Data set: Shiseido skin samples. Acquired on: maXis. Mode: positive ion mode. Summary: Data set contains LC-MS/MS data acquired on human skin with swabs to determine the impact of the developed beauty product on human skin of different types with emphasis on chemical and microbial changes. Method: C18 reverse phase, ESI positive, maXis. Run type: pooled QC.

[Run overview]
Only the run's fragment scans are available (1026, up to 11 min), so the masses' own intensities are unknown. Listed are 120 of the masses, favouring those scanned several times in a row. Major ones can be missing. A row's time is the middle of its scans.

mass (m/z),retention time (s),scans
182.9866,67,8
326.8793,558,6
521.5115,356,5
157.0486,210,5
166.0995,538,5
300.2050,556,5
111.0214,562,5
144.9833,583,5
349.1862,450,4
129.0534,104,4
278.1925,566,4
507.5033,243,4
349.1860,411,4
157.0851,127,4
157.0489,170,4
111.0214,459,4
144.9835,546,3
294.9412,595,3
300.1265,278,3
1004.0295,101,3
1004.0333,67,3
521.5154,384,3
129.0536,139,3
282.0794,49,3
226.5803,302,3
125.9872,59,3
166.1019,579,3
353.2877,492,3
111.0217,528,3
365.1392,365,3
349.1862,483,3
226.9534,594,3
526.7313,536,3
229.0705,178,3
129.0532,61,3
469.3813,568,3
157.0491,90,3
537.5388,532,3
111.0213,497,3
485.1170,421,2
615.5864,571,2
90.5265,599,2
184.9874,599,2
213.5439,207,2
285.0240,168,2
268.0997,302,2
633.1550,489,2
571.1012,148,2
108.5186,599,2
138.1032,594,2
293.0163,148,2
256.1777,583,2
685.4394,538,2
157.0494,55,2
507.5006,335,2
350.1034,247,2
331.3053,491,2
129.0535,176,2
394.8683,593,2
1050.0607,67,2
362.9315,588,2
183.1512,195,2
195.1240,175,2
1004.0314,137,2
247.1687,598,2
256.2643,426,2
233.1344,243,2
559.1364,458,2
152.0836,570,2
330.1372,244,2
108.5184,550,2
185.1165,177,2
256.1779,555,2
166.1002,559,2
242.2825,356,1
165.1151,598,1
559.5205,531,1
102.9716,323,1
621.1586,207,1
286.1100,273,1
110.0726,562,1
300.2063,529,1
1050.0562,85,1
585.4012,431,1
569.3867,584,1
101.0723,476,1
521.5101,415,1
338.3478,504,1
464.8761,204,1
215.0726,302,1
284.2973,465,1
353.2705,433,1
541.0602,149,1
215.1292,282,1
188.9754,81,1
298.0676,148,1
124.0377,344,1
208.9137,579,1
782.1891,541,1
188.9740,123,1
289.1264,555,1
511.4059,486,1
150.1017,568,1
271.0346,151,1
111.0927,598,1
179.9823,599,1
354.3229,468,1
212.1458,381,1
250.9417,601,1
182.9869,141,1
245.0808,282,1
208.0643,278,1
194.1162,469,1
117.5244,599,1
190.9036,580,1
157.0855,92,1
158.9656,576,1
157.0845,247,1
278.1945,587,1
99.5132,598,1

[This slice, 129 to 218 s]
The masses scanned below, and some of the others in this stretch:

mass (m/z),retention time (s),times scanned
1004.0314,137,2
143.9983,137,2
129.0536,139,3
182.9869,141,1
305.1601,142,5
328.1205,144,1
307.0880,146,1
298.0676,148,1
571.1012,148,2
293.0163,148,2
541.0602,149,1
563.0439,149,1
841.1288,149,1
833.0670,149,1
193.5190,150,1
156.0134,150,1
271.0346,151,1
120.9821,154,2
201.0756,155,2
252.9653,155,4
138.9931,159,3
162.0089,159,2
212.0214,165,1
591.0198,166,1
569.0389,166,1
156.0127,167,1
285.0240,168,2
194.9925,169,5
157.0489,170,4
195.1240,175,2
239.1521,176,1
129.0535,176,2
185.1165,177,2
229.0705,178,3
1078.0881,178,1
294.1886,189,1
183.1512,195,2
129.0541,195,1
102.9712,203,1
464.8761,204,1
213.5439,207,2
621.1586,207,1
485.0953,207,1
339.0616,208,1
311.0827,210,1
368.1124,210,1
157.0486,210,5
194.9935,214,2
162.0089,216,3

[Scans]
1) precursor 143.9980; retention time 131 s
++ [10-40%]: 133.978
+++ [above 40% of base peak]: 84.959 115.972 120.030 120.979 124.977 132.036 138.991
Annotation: Likely inorganic or metal-containing ion. A better scan would help confirm this. Estimated probability 0.71.

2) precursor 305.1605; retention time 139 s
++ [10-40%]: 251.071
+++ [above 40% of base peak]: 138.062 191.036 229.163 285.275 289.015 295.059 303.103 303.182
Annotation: Ion formula probably C12H26NaO7+. Another ion of the same compound would help confirm this.

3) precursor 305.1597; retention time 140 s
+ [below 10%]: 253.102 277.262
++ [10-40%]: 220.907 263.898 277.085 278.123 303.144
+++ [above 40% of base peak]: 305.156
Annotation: Ion formula probably C12H26NaO7+. Another ion of the same compound would help confirm this.

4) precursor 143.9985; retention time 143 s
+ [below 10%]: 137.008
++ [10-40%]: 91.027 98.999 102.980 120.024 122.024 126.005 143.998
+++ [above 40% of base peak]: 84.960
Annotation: Ion formula probably C3H8Cl2NO+. A better scan would help confirm this. Much of the strong signal is not assigned to this ion.

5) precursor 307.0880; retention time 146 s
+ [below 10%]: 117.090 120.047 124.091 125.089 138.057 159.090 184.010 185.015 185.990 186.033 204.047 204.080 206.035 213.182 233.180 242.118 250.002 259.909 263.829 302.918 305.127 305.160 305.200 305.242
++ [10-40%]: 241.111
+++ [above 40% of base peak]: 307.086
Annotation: Ion formula probably C13H15N4O3S+.

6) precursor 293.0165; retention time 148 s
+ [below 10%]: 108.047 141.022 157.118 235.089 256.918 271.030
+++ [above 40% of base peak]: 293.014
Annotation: The ion is C9H10N4NaO2S2+. Another ion of the same compound would help confirm this.

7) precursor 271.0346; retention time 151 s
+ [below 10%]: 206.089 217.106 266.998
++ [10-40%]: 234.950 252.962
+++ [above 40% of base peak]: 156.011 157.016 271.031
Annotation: Tentatively sulfamethizole, Cc1nnc(NS(=O)(=O)c2ccc(N)cc2)s1 (C9H10N4O2S2, [M+H]+). Estimated probability 0.53.
Structure candidates for C9H10N4O2S2 [M+H]+, most likely first: sulfamethizole, Cc1nnc(NS(=O)(=O)c2ccc(N)cc2)s1 (53%); other (47%)
Peaks: m/z 156.011 C6H6NO2S+; m/z 157.016 C7H9S2+; m/z 271.031 C9H11N4O2S2+ precursor

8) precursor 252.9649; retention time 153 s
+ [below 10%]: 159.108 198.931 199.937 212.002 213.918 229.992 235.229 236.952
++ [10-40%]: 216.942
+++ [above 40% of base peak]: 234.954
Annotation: Likely inorganic or metal-containing ion. Estimated probability 0.80.

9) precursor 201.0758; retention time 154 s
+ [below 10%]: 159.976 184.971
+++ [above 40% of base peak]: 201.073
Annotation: Likely inorganic or metal-containing ion. A better scan would help confirm this. Estimated probability 0.75.

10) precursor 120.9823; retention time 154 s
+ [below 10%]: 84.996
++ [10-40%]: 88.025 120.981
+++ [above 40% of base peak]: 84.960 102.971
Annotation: Likely inorganic or metal-containing ion. A better scan would help confirm this. Estimated probability 0.76.

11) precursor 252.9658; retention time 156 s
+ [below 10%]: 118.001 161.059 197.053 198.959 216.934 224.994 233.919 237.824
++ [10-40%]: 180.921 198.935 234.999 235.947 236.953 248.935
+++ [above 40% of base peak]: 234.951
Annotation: Likely inorganic or metal-containing ion. A better scan would help confirm this. Estimated probability 0.67.

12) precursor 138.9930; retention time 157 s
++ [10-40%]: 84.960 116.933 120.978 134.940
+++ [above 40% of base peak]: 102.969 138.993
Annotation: Probably not a sample metabolite as such: calcium adduct ion, CaCH7O5+. Estimated probability 0.79.

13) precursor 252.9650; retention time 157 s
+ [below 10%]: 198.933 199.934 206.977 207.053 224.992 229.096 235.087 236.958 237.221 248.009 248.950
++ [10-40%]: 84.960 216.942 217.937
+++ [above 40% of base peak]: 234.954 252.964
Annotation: Likely inorganic or metal-containing ion. Estimated probability 0.80.

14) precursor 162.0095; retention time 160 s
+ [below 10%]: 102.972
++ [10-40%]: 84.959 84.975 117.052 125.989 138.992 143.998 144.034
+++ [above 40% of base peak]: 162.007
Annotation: Likely inorganic or metal-containing ion. Estimated probability 0.80.

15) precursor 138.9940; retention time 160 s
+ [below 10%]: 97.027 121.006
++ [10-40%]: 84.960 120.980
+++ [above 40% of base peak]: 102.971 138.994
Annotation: Probably not a sample metabolite as such: calcium adduct ion, CaCH7O5+. Estimated probability 0.79.

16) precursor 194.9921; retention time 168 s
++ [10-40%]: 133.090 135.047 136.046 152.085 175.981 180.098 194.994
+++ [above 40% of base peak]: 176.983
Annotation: The ion is C6H4NaO6+. A better scan would help confirm this.

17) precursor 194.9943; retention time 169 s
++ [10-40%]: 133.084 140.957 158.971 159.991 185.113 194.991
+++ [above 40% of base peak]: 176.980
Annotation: Likely inorganic or metal-containing ion. Estimated probability 0.80.

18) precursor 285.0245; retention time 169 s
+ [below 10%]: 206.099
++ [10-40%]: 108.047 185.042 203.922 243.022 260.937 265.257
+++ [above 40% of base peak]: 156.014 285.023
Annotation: The ion is C10H10ClN4O2S+. A better scan would help confirm this.

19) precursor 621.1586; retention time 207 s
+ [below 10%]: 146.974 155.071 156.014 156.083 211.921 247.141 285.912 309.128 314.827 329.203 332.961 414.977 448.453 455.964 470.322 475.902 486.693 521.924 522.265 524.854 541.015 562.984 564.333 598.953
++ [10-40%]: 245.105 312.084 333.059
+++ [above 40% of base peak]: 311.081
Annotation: Ion formula probably C24H29N8O8S2+. Another ion of the same compound would help confirm this. Estimated probability 0.59.

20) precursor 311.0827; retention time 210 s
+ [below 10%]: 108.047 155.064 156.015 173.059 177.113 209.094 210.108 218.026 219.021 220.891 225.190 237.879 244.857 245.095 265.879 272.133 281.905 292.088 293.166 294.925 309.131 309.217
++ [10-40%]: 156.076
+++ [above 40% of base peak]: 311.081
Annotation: [M+H]+ of C12H14N4O4S; a weak lead is Sulfadimethoxine, COc1cc(NS(=O)(=O)c2ccc(N)cc2)nc(OC)n1 or something close to it. Estimated probability 0.60. Likely class: Benzene and substituted derivatives.
Structure candidates for C12H14N4O4S [M+H]+, most likely first: Sulfadimethoxine, COc1cc(NS(=O)(=O)c2ccc(N)cc2)nc(OC)n1 (39%); Sulfadoxine, COc1ncnc(NS(=O)(=O)c2ccc(N)cc2)c1OC (14%); sulphamoprine, COc1cc(OC)nc(NS(=O)(=O)c2ccc(N)cc2)n1 (6%); other (41%)
Peaks: m/z 108.047 C3H10NOS+; m/z 155.064 C7H11N2S+; m/z 156.076 C6H10N3O2+; m/z 177.113 C9H13N4+; m/z 209.094 C10H13N2O3+; m/z 218.026 C11H8NO2S+ (loss of CH7N3O2); m/z 311.081 C12H15N4O4S+ precursor

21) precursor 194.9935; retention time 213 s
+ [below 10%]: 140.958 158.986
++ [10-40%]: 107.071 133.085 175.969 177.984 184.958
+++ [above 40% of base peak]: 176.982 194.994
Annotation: Likely inorganic or metal-containing ion. Estimated probability 0.80.

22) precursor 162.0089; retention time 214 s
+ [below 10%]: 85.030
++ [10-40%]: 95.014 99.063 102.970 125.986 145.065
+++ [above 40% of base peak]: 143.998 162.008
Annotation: Likely inorganic or metal-containing ion. A better scan would help confirm this. Estimated probability 0.75.

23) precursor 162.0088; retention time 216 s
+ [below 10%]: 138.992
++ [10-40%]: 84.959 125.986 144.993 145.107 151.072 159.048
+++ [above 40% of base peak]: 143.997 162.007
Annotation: Likely inorganic or metal-containing ion. A better scan would help confirm this. Estimated probability 0.69.

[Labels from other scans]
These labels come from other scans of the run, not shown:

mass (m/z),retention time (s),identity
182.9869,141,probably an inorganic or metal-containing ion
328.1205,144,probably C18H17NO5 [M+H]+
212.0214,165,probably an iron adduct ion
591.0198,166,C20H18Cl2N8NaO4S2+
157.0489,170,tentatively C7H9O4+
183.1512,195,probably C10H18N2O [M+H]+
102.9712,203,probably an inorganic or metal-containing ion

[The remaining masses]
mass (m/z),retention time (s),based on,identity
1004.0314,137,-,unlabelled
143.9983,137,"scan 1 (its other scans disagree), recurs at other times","probably an inorganic or metal-containing ion (perhaps background, or a peak's tail)"
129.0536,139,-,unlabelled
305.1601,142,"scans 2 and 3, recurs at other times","tentatively C12H26NaO7+ (perhaps background, or a peak's tail)"
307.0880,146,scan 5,tentatively C13H15N4O3S+
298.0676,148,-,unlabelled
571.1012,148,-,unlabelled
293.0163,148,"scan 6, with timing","probably [M+Na]+ of the molecule that gives 271.0346 (tentatively sulfamethizole), often an added standard"
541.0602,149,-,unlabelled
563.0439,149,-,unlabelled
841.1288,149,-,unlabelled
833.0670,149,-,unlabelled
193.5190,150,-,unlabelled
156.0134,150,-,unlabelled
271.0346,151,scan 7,"tentatively sulfamethizole, C9H10N4O2S2 [M+H]+, often an added standard"
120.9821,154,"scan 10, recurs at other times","probably an inorganic or metal-containing ion (perhaps background, or a peak's tail)"
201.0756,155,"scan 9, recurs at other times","probably an inorganic or metal-containing ion (perhaps background, or a peak's tail)"
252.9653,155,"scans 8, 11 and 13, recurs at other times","probably an inorganic or metal-containing ion (perhaps background, or a peak's tail)"
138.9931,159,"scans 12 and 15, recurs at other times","probably a calcium adduct ion (perhaps background, or a peak's tail)"
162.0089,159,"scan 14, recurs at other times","probably an inorganic or metal-containing ion (perhaps background, or a peak's tail)"
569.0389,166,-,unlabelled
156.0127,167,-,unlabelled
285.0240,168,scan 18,probably C10H10ClN4O2S+
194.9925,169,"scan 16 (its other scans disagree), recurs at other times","probably C6H4NaO6+ (perhaps background, or a peak's tail)"
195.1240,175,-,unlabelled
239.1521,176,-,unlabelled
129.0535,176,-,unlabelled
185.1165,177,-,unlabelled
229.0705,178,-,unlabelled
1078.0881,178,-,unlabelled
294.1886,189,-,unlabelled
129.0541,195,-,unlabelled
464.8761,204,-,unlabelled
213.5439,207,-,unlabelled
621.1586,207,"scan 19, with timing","probably [2M+H]+ of the molecule that gives 311.0827 (tentatively Sulfadimethoxine or an isomer), often an added standard"
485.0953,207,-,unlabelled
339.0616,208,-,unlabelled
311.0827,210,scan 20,"tentatively Sulfadimethoxine or an isomer, C12H14N4O4S [M+H]+, often an added standard"
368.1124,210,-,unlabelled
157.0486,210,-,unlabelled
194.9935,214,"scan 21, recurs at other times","probably an inorganic or metal-containing ion (perhaps background, or a peak's tail)"
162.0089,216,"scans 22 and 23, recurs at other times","probably an inorganic or metal-containing ion (perhaps background, or a peak's tail)"

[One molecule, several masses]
- At 151 s, 2 masses probably come from one molecule, tentatively sulfamethizole (C9H10N4O2S2), often an added standard: 271.0346 [M+H]+ and 293.0163 [M+Na]+.
- At 210 s, 2 masses probably come from one molecule, tentatively Sulfadimethoxine or an isomer (C12H14N4O4S), often an added standard: 311.0827 [M+H]+ and 621.1586 [2M+H]+.